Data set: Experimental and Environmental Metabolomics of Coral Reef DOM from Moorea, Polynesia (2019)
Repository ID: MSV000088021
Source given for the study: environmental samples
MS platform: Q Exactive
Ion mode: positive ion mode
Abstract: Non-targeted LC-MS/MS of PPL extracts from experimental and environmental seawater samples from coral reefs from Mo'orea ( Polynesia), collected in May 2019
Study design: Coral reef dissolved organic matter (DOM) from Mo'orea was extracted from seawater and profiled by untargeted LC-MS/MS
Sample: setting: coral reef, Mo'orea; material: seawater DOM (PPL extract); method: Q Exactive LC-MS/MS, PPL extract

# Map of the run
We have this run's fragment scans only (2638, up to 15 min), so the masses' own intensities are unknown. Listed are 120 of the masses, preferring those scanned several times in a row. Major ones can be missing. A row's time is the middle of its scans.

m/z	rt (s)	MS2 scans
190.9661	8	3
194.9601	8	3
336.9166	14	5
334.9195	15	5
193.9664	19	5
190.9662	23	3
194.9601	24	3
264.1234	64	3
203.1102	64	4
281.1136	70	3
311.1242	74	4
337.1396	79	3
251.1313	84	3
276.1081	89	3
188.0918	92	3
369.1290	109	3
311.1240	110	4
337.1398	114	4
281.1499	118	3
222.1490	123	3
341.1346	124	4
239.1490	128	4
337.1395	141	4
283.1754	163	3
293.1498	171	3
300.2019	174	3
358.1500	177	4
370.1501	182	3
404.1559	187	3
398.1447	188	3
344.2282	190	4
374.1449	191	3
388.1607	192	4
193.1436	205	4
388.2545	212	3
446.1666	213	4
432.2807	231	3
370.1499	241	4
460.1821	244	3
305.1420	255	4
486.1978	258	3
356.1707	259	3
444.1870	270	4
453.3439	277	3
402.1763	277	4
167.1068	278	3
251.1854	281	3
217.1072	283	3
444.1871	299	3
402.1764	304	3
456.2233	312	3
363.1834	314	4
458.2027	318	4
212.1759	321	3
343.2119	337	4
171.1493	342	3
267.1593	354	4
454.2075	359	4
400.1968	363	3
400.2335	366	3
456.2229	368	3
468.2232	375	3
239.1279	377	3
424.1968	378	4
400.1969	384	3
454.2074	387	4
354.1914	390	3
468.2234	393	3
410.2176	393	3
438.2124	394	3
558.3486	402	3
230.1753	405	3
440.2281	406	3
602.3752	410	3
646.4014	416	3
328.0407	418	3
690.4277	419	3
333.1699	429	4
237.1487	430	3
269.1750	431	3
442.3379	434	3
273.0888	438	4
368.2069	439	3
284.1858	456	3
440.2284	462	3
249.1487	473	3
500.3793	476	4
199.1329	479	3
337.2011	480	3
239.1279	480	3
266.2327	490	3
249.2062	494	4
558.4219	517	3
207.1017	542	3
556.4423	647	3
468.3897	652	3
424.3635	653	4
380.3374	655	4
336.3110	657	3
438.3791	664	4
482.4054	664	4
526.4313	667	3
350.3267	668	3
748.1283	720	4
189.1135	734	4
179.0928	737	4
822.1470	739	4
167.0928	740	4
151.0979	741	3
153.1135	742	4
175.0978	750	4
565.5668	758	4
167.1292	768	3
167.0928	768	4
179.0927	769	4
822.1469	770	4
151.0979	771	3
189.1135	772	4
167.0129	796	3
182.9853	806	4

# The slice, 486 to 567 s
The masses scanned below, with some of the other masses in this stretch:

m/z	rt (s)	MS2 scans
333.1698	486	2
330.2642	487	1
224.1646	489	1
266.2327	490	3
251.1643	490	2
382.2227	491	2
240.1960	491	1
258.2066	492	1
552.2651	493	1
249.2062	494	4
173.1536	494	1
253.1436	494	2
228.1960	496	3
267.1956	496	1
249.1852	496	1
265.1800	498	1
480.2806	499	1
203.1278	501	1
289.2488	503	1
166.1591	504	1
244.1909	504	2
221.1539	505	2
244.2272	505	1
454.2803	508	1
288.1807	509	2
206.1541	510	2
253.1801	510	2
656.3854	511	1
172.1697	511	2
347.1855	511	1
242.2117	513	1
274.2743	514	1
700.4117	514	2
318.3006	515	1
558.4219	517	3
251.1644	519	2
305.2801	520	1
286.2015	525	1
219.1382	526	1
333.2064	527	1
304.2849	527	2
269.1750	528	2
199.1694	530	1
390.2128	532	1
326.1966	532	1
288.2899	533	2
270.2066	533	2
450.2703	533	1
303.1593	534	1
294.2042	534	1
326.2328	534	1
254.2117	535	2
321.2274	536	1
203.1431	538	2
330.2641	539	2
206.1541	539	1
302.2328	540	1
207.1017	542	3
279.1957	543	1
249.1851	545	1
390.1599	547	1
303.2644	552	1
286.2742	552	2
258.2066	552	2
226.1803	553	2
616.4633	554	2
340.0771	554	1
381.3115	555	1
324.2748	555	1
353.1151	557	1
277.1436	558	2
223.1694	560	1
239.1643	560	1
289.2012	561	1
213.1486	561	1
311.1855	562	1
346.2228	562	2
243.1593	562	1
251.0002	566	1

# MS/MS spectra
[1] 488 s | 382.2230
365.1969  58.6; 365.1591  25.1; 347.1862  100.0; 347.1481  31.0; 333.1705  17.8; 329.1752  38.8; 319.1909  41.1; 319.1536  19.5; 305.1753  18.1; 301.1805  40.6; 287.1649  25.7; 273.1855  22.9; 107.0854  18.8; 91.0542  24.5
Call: Ion C20H32NO6+, likely [M+NH4]+ of C20H28O6; structure open.
Fragment ions: 91.0542 C7H7+; 107.0854 C8H11+; 273.1855 C18H25O2+; 287.1649 C18H23O3+; 301.1805 C19H25O3+; 305.1753 C18H25O4+ (C2H7NO2 lost); 319.1536 C18H23O5+; 319.1909 C19H27O4+ (CH5NO2 lost); 329.1752 C20H25O4+ (2 H2O + NH3 lost); 333.1705 C19H25O5+; 347.1862 C20H27O5+ (H2O + NH3 lost); 365.1969 C20H29O6+ (NH3 lost)

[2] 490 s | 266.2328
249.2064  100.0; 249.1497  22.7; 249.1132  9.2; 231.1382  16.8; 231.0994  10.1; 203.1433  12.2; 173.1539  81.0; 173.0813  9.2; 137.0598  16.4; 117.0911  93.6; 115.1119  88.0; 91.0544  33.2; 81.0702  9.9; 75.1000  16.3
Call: Ion C13H32NO4+, likely [M+NH4]+ of C13H28O4; structure open.
Fragment ions: 81.0702 C6H9+; 91.0544 C7H7+; 115.1119 C7H15O+; 117.0911 C6H13O2+; 173.1539 C10H21O2+; 249.2064 C13H29O4+ (NH3 lost)

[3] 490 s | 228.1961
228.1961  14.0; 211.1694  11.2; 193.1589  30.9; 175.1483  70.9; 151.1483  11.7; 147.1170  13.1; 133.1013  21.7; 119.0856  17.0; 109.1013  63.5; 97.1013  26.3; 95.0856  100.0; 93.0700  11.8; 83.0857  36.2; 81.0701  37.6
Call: Composition C13H26NO2+; not identified further.
Fragment ions: 81.0701 C6H9+; 83.0857 C6H11+; 93.0700 C7H9+; 95.0856 C7H11+; 97.1013 C7H13+; 109.1013 C8H13+; 119.0856 C9H11+; 133.1013 C10H13+; 147.1170 C11H15+; 151.1483 C11H19+ (C2H7NO2 lost); 175.1483 C13H19+ (2 H2O + NH3 lost); 193.1589 C13H21O+ (H2O + NH3 lost); 211.1694 C13H23O2+ (NH3 lost); 228.1961 C13H26NO2+ (precursor)

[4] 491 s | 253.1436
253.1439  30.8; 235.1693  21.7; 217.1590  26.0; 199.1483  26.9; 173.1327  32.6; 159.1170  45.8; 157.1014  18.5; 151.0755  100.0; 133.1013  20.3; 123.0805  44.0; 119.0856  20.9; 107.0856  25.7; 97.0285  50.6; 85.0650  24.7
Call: Composition C14H21O4+; not identified further.
Fragment ions: 85.0650 C5H9O+; 97.0285 C5H5O2+; 107.0856 C8H11+; 119.0856 C9H11+; 123.0805 C8H11O+; 133.1013 C10H13+; 151.0755 C9H11O2+; 157.1014 C12H13+; 159.1170 C12H15+ (C2H6O4 lost); 173.1327 C13H17+ (CH4O4 lost); 253.1439 C14H21O4+ (precursor)

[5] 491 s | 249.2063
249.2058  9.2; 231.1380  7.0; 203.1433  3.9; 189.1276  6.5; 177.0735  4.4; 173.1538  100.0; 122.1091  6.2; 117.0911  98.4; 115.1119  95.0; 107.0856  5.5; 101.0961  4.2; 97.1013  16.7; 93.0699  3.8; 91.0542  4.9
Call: Appears at about the same time as scan 2, and together they fit one molecule, C13H28O4, as [M+NH4]+ there and [M+H]+ here. So this ion is probably C13H29O4+.
Fragment ions: 91.0542 C7H7+; 97.1013 C7H13+; 101.0961 C6H13O+; 107.0856 C8H11+; 115.1119 C7H15O+; 117.0911 C6H13O2+; 173.1538 C10H21O2+ (C3H8O2 lost); 249.2058 C13H29O4+ (precursor)

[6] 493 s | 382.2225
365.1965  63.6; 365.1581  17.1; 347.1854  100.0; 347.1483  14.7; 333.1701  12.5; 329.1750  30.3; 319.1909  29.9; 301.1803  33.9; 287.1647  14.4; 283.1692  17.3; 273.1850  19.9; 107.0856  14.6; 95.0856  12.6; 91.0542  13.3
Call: Composition C20H32NO6+; not identified further.
Fragment ions: 91.0542 C7H7+; 95.0856 C7H11+; 107.0856 C8H11+; 273.1850 C18H25O2+; 283.1692 C19H23O2+; 287.1647 C18H23O3+; 301.1803 C19H25O3+; 319.1909 C19H27O4+ (CH5NO2 lost); 329.1750 C20H25O4+ (2 H2O + NH3 lost); 333.1701 C19H25O5+; 347.1854 C20H27O5+ (H2O + NH3 lost); 365.1965 C20H29O6+ (NH3 lost)

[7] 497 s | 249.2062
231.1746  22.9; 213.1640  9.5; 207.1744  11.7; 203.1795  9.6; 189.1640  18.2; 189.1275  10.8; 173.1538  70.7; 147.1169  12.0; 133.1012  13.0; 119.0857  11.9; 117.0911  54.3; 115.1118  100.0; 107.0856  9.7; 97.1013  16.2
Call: Elutes with scan 2, and the two masses fit one molecule, C13H28O4, as [M+NH4]+ there and [M+H]+ here. That would make the ion C13H29O4+.
Fragment ions: 97.1013 C7H13+; 107.0856 C8H11+; 115.1118 C7H15O+; 117.0911 C6H13O2+; 119.0857 C9H11+; 133.1012 C10H13+; 147.1169 C11H15+; 173.1538 C10H21O2+ (C3H8O2 lost)

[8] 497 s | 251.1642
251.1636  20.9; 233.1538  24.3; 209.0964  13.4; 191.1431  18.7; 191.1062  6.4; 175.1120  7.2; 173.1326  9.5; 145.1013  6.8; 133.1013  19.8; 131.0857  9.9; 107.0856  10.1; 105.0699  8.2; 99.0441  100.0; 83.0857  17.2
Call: Composition C15H23O3+; not identified further.
Fragment ions: 83.0857 C6H11+; 99.0441 C5H7O2+; 105.0699 C8H9+; 107.0856 C8H11+; 131.0857 C10H11+; 133.1013 C10H13+; 145.1013 C11H13+; 173.1326 C13H17+ (C2H6O3 lost); 175.1120 C12H15O+ (C3H8O2 lost); 191.1062 C12H15O2+ (C3H8O lost); 191.1431 C13H19O+ (C2H4O2 lost); 233.1538 C15H21O2+ (H2O lost); 251.1636 C15H23O3+ (precursor)

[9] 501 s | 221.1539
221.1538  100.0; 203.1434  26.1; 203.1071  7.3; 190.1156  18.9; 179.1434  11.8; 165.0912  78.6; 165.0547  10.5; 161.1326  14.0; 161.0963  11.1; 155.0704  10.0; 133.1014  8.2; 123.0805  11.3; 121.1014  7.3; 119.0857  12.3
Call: Composition C14H21O2+; not identified further.
Fragment ions: 119.0857 C9H11+; 121.1014 C9H13+; 123.0805 C8H11O+ (C6H10O lost); 133.1014 C10H13+ (C4H8O2 lost); 161.0963 C11H13O+ (C3H8O lost); 161.1326 C12H17+ (C2H4O2 lost); 165.0912 C10H13O2+ (C4H8 lost); 179.1434 C12H19O+ (C2H2O lost); 203.1434 C14H19O+ (H2O lost); 221.1538 C14H21O2+ (precursor)

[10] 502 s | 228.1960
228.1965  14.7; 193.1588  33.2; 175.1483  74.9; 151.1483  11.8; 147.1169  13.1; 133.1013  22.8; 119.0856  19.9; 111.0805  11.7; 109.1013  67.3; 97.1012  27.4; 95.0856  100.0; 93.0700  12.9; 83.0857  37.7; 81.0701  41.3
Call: Composition C13H26NO2+; not identified further.
Fragment ions: 81.0701 C6H9+; 83.0857 C6H11+; 93.0700 C7H9+; 95.0856 C7H11+; 97.1012 C7H13+; 109.1013 C8H13+; 111.0805 C7H11O+; 119.0856 C9H11+; 133.1013 C10H13+; 147.1169 C11H15+; 151.1483 C11H19+ (C2H7NO2 lost); 175.1483 C13H19+ (2 H2O + NH3 lost); 193.1588 C13H21O+ (H2O + NH3 lost); 228.1965 C13H26NO2+ (precursor)

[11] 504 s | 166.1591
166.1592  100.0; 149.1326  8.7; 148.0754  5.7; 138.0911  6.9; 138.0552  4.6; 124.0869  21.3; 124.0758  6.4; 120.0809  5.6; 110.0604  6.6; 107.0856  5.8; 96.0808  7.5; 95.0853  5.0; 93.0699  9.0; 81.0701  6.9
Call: Tentative composition C11H20N+. May be an in-source fragment.

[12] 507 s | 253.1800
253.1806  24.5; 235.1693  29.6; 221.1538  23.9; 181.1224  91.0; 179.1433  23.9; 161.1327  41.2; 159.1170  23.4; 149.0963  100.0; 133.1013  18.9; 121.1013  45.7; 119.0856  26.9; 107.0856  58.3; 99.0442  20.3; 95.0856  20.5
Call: Composition C15H25O3+; not identified further.
Fragment ions: 95.0856 C7H11+; 99.0442 C5H7O2+; 107.0856 C8H11+; 119.0856 C9H11+; 121.1013 C9H13+; 133.1013 C10H13+; 149.0963 C10H13O+; 159.1170 C12H15+; 161.1327 C12H17+ (C3H8O3 lost); 179.1433 C12H19O+ (C3H6O2 lost); 181.1224 C11H17O2+ (C4H8O lost); 221.1538 C14H21O2+ (CH4O lost); 235.1693 C15H23O2+ (H2O lost); 253.1806 C15H25O3+ (precursor)

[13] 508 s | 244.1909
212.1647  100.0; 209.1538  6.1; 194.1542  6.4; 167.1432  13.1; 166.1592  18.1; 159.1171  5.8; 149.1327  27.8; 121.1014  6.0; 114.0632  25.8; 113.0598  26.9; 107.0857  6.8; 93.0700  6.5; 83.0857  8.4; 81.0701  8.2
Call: Ion C13H26NO3+, likely [M+H]+ of C13H25NO3; structure open.
Fragment ions: 81.0701 C6H9+; 83.0857 C6H11+; 93.0700 C7H9+; 107.0857 C8H11+; 113.0598 C6H9O2+; 121.1014 C9H13+; 149.1327 C11H17+; 159.1171 C12H15+; 166.1592 C11H20N+ (C2H6O3 lost); 167.1432 C11H19O+ (C2H7NO2 lost); 194.1542 C12H20NO+; 209.1538 C13H21O2+ (H2O + NH3 lost); 212.1647 C12H22NO2+ (CH4O lost)

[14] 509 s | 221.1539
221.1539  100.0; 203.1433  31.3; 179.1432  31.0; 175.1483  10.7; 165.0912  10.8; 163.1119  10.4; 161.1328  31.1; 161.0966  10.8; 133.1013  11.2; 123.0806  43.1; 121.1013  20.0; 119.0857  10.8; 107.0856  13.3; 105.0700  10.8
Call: Composition C14H21O2+; not identified further.
Fragment ions: 105.0700 C8H9+; 107.0856 C8H11+; 119.0857 C9H11+; 121.1013 C9H13+; 123.0806 C8H11O+ (C6H10O lost); 133.1013 C10H13+ (C4H8O2 lost); 161.0966 C11H13O+ (C3H8O lost); 161.1328 C12H17+ (C2H4O2 lost); 163.1119 C11H15O+ (C3H6O lost); 165.0912 C10H13O2+ (C4H8 lost); 175.1483 C13H19+ (CH2O2 lost); 179.1432 C12H19O+ (C2H2O lost); 203.1433 C14H19O+ (H2O lost); 221.1539 C14H21O2+ (precursor)

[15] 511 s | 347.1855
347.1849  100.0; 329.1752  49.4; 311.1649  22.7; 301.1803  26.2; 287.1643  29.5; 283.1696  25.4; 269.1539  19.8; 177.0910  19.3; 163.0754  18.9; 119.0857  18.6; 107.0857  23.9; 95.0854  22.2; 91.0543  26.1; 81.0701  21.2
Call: Composition C20H27O5+; not identified further.
Fragment ions: 81.0701 C6H9+; 91.0543 C7H7+; 95.0854 C7H11+; 107.0857 C8H11+; 119.0857 C9H11+; 163.0754 C10H11O2+; 177.0910 C11H13O2+; 269.1539 C18H21O2+ (C2H6O3 lost); 283.1696 C19H23O2+ (CH2O2 + H2O lost); 287.1643 C18H23O3+ (C2H4O2 lost); 301.1803 C19H25O3+ (CH2O2 lost); 311.1649 C20H23O3+ (2 H2O lost); 329.1752 C20H25O4+ (H2O lost); 347.1849 C20H27O5+ (precursor)

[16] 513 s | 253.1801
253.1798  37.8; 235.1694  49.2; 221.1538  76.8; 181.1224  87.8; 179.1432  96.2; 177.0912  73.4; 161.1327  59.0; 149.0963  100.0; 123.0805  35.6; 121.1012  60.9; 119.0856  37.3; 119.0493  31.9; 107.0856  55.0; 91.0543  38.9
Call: Composition C15H25O3+; not identified further.
Fragment ions: 91.0543 C7H7+; 107.0856 C8H11+; 119.0493 C8H7O+; 119.0856 C9H11+; 121.1012 C9H13+; 123.0805 C8H11O+; 149.0963 C10H13O+; 161.1327 C12H17+ (C3H8O3 lost); 179.1432 C12H19O+ (C3H6O2 lost); 181.1224 C11H17O2+ (C4H8O lost); 221.1538 C14H21O2+ (CH4O lost); 235.1694 C15H23O2+ (H2O lost); 253.1798 C15H25O3+ (precursor)

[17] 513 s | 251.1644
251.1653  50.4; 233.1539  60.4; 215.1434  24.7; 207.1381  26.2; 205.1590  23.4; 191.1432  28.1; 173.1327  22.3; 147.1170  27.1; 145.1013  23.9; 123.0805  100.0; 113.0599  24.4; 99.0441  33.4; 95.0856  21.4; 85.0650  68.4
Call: Ion C15H23O3+, likely [M+H]+ of C15H22O3; structure open.
Fragment ions: 85.0650 C5H9O+; 95.0856 C7H11+; 99.0441 C5H7O2+; 113.0599 C6H9O2+; 123.0805 C8H11O+; 145.1013 C11H13+; 147.1170 C11H15+; 173.1327 C13H17+ (C2H6O3 lost); 191.1432 C13H19O+ (C2H4O2 lost); 205.1590 C14H21O+ (CH2O2 lost); 207.1381 C13H19O2+ (C2H4O lost); 215.1434 C15H19O+ (2 H2O lost); 233.1539 C15H21O2+ (H2O lost); 251.1653 C15H23O3+ (precursor)

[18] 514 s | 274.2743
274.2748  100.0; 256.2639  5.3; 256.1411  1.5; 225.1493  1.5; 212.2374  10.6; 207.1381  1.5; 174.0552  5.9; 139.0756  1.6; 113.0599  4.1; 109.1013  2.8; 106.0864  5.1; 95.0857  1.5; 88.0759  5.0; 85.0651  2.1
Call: Composition C16H36NO2+; not identified further.
Fragment ions: 85.0651 C5H9O+; 88.0759 C4H10NO+; 95.0857 C7H11+; 106.0864 C4H12NO2+; 109.1013 C8H13+; 212.2374 C14H30N+ (C2H6O2 lost); 256.2639 C16H34NO+ (H2O lost); 274.2748 C16H36NO2+ (precursor)

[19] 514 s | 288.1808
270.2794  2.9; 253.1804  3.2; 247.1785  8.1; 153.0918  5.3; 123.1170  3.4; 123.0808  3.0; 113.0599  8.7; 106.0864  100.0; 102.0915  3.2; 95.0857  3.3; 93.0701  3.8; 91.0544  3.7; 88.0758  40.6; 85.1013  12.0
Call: Composition C14H26NO5+; not identified further.
Fragment ions: 85.1013 C6H13+; 113.0599 C6H9O2+; 153.0918 C9H13O2+

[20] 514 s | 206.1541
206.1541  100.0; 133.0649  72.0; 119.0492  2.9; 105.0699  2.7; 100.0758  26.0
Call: Ion C13H20NO+, likely [M+H]+ of C13H19NO; structure open.
Fragment ions: 100.0758 C5H10NO+; 133.0649 C9H9O+ (C4H11N lost); 206.1541 C13H20NO+ (precursor)

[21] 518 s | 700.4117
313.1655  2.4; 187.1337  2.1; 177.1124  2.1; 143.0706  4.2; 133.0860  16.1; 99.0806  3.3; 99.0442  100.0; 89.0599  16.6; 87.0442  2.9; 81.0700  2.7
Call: Ion C32H62NO15+, likely [M+NH4]+ of C32H58O15; structure open.
Fragment ions: 89.0599 C4H9O2+; 99.0442 C5H7O2+; 133.0860 C6H13O3+; 143.0706 C7H11O3+

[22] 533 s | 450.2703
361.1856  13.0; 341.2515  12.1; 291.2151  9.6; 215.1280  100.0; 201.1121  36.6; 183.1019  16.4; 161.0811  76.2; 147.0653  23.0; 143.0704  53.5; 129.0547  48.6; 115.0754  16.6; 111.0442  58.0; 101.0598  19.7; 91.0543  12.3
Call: Ion C21H40NO9+, likely [M+NH4]+ of C21H36O9; structure open.
Fragment ions: 91.0543 C7H7+; 101.0598 C5H9O2+; 111.0442 C6H7O2+; 115.0754 C6H11O2+; 129.0547 C6H9O3+; 143.0704 C7H11O3+; 147.0653 C6H11O4+; 161.0811 C7H13O4+; 183.1019 C10H15O3+; 201.1121 C10H17O4+; 215.1280 C11H19O4+; 361.1856 C17H29O8+ (C4H11NO lost)

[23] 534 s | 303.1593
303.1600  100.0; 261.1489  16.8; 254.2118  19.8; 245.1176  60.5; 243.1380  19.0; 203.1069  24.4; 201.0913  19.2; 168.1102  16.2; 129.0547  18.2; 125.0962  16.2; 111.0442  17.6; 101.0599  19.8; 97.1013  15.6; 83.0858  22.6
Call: Composition C18H23O4+; not identified further.
Fragment ions: 83.0858 C6H11+; 97.1013 C7H13+; 101.0599 C5H9O2+; 111.0442 C6H7O2+; 125.0962 C8H13O+; 129.0547 C6H9O3+; 201.0913 C13H13O2+; 203.1069 C13H15O2+; 243.1380 C16H19O2+ (C2H4O2 lost); 245.1176 C15H17O3+ (C3H6O lost); 261.1489 C16H21O3+ (C2H2O lost); 303.1600 C18H23O4+ (precursor)

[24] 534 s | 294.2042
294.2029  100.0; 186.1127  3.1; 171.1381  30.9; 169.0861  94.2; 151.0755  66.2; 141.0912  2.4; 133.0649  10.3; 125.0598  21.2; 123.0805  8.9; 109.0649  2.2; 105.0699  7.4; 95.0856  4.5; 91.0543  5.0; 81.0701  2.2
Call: Ion C15H29NNaO3+, likely [M+Na]+ of C15H29NO3; structure open. Another ion of the same compound would help confirm this.
Fragment ions: 91.0543 C7H7+; 95.0856 C7H11+; 105.0699 C8H9+; 123.0805 C8H11O+; 125.0598 C7H9O2+; 133.0649 C9H9O+; 151.0755 C9H11O2+; 169.0861 C9H13O3+; 171.1381 C10H19O2+; 294.2029 C15H29NNaO3+ (precursor)

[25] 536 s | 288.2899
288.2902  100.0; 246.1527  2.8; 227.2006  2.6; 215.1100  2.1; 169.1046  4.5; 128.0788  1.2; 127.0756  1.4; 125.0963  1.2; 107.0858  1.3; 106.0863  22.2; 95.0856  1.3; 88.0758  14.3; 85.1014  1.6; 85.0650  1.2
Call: Composition C17H38NO2+; not identified further.
Fragment ions: 85.0650 C5H9O+; 85.1014 C6H13+; 95.0856 C7H11+; 107.0858 C8H11+; 125.0963 C8H13O+; 288.2902 C17H38NO2+ (precursor)

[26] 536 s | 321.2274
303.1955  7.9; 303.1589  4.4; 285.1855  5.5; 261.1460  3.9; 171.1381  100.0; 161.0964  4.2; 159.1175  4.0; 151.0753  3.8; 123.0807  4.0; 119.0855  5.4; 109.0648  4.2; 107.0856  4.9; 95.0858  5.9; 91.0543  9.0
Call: Ion C16H33O6+, likely [M+H]+ of C16H32O6; structure open.
Ranked candidates for C16H32O6 [M+H]+: 2-[2-[2-(2-hydroxyethoxy)ethoxy]ethoxy]ethyl octanoate, CCCCCCCC(=O)OCCOCCOCCOCCO, p=0.24; not listed, p=0.76
Fragment ions: 91.0543 C7H7+; 95.0858 C7H11+; 107.0856 C8H11+; 109.0648 C7H9O+; 119.0855 C9H11+; 123.0807 C8H11O+; 159.1175 C12H15+; 161.0964 C11H13O+; 171.1381 C10H19O2+

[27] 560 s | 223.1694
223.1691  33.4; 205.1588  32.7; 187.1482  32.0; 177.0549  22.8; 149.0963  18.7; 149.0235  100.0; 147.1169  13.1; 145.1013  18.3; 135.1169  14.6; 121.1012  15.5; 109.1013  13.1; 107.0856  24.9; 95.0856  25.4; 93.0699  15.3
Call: Composition C14H23O2+; not identified further.
Fragment ions: 93.0699 C7H9+; 95.0856 C7H11+; 107.0856 C8H11+; 109.1013 C8H13+; 121.1012 C9H13+; 135.1169 C10H15+ (C4H8O2 lost); 145.1013 C11H13+; 147.1169 C11H15+ (C3H8O2 lost); 149.0963 C10H13O+ (C4H10O lost); 187.1482 C14H19+ (2 H2O lost); 205.1588 C14H21O+ (H2O lost); 223.1691 C14H23O2+ (precursor)

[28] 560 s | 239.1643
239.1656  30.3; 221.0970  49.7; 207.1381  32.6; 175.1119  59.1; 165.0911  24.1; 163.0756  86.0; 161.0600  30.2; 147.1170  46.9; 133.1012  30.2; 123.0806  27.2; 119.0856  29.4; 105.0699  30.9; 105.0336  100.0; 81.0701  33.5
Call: Ion C14H23O3+, likely [M+H]+ of C14H22O3; structure open.
Fragment ions: 81.0701 C6H9+; 105.0336 C7H5O+; 105.0699 C8H9+; 119.0856 C9H11+; 123.0806 C8H11O+; 133.1012 C10H13+; 147.1170 C11H15+ (C3H8O3 lost); 165.0911 C10H13O2+ (C4H10O lost); 175.1119 C12H15O+; 207.1381 C13H19O2+ (CH4O lost); 239.1656 C14H23O3+ (precursor)

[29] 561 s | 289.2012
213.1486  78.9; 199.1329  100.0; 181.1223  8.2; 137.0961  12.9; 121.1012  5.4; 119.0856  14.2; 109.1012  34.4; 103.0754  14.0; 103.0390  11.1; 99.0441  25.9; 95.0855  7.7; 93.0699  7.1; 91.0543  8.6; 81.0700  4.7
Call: Ion C15H29O5+, likely [M+H]+ of C15H28O5; structure open.
Fragment ions: 81.0700 C6H9+; 91.0543 C7H7+; 93.0699 C7H9+; 95.0855 C7H11+; 99.0441 C5H7O2+; 103.0390 C4H7O3+; 103.0754 C5H11O2+; 109.1012 C8H13+; 119.0856 C9H11+; 121.1012 C9H13+; 137.0961 C9H13O+; 199.1329 C11H19O3+ (C4H10O2 lost); 213.1486 C12H21O3+ (C3H8O2 lost)

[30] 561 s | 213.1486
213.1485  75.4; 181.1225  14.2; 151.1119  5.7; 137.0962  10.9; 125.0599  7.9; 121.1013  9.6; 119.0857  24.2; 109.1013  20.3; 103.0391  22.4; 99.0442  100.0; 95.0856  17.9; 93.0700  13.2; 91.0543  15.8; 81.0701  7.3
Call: Composition C12H21O3+; not identified further.
Fragment ions: 81.0701 C6H9+; 91.0543 C7H7+; 93.0700 C7H9+; 95.0856 C7H11+; 99.0442 C5H7O2+; 103.0391 C4H7O3+; 109.1013 C8H13+; 119.0857 C9H11+; 121.1013 C9H13+ (C3H8O3 lost); 125.0599 C7H9O2+ (C5H12O lost); 137.0962 C9H13O+ (C3H8O2 lost); 151.1119 C10H15O+ (C2H6O2 lost); 181.1225 C11H17O2+ (CH4O lost); 213.1485 C12H21O3+ (precursor)

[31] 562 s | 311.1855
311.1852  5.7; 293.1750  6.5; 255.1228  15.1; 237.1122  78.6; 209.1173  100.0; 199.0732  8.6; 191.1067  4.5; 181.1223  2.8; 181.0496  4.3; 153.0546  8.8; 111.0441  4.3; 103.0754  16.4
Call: Tentative composition C17H27O5+.
Fragment ions: 103.0754 C5H11O2+; 111.0441 C6H7O2+; 153.0546 C8H9O3+; 181.0496 C9H9O4+; 191.1067 C12H15O2+; 209.1173 C12H17O3+; 237.1122 C13H17O4+ (C4H10O lost); 255.1228 C13H19O5+ (C4H8 lost); 293.1750 C17H25O4+ (H2O lost); 311.1852 C17H27O5+ (precursor)

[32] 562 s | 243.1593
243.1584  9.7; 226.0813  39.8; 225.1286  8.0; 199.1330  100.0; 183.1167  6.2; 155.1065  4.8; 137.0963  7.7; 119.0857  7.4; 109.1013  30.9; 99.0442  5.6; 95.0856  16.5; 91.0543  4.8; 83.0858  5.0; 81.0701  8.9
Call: Tentative composition C13H23O4+.
Fragment ions: 81.0701 C6H9+; 83.0858 C6H11+; 91.0543 C7H7+; 95.0856 C7H11+; 99.0442 C5H7O2+; 109.1013 C8H13+; 119.0857 C9H11+; 137.0963 C9H13O+; 155.1065 C9H15O2+ (C4H8O2 lost); 199.1330 C11H19O3+ (C2H4O lost); 243.1584 C13H23O4+ (precursor)

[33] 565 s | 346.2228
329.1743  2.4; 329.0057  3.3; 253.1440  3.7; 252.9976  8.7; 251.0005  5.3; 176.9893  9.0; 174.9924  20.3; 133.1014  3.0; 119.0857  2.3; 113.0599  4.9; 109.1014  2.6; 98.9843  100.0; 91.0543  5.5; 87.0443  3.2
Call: Composition C17H32NO6+; not identified further. A better scan would help confirm this. Much of the strong signal is not assigned to this ion.

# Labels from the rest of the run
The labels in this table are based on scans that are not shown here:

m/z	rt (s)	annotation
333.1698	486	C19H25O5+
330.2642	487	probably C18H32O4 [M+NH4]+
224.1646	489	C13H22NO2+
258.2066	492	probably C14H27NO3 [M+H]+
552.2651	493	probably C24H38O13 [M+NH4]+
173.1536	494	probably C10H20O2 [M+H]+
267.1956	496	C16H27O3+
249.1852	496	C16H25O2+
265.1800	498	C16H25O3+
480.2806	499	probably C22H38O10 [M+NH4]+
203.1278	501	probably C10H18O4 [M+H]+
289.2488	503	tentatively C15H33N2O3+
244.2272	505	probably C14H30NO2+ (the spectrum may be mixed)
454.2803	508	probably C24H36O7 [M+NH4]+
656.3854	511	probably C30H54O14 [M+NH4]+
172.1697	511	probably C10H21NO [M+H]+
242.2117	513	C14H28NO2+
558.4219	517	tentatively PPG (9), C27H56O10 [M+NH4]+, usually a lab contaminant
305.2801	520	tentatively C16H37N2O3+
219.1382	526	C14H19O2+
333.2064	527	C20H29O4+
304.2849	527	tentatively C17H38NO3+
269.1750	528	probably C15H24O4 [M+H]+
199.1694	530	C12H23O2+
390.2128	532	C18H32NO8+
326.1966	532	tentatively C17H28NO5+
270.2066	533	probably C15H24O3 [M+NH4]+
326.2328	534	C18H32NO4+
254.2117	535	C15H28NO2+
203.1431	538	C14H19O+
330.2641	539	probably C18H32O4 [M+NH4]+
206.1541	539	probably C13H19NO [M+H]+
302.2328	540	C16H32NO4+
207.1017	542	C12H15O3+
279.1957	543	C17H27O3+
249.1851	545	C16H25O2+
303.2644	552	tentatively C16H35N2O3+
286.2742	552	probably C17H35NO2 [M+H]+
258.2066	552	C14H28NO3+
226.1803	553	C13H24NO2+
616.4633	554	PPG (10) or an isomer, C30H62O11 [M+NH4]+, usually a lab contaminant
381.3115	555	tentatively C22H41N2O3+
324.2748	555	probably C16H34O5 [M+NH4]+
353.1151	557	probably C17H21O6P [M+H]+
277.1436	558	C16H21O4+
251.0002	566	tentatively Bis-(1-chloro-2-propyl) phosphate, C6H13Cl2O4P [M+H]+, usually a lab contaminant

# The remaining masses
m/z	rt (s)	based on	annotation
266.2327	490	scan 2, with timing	probably [M+NH4]+ of the molecule that gives 249.2062 (C13H28O4)
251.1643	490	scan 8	C15H23O3+
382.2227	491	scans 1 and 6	probably C20H28O6 [M+NH4]+
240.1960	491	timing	probably [M+H-H2O]+ of the molecule that gives 258.2066 (C14H27NO3)
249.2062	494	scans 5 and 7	probably C13H28O4 [M+H]+
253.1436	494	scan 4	C14H21O4+
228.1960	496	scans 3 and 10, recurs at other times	C13H26NO2+ (perhaps background, or a peak's tail)
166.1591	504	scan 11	tentatively C11H20N+
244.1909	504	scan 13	probably C13H25NO3 [M+H]+
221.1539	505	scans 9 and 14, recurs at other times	C14H21O2+ (perhaps background, or a peak's tail)
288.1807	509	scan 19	C14H26NO5+
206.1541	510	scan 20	probably C13H19NO [M+H]+
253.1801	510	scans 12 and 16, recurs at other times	C15H25O3+ (perhaps background, or a peak's tail)
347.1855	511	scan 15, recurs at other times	C20H27O5+ (perhaps background, or a peak's tail)
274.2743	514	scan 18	C16H36NO2+
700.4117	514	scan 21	probably C32H58O15 [M+NH4]+
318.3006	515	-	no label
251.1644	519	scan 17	probably C15H22O3 [M+H]+
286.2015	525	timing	probably [M+NH4]+ of the molecule that gives 269.1750 (C15H24O4)
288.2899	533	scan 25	C17H38NO2+
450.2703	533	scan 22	probably C21H36O9 [M+NH4]+
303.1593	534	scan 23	C18H23O4+
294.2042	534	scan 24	probably C15H29NO3 [M+Na]+
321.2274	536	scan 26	probably C16H32O6 [M+H]+
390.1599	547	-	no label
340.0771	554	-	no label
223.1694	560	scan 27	C14H23O2+
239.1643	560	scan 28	probably C14H22O3 [M+H]+
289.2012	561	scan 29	probably C15H28O5 [M+H]+
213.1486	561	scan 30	C12H21O3+
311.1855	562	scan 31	tentatively C17H27O5+
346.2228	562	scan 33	probably C17H32NO6+ (the spectrum may be mixed)
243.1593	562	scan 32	tentatively C13H23O4+

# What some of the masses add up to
- At 492 s, 2 masses probably come from one molecule, C14H27NO3: 258.2066 [M+H]+ and 240.1960 [M+H-H2O]+.
- At 494 s, 2 masses probably come from one molecule, C13H28O4: 249.2062 [M+H]+ and 266.2327 [M+NH4]+.
- At 528 s, 2 masses probably come from one molecule, C15H24O4: 269.1750 [M+H]+ and 286.2015 [M+NH4]+.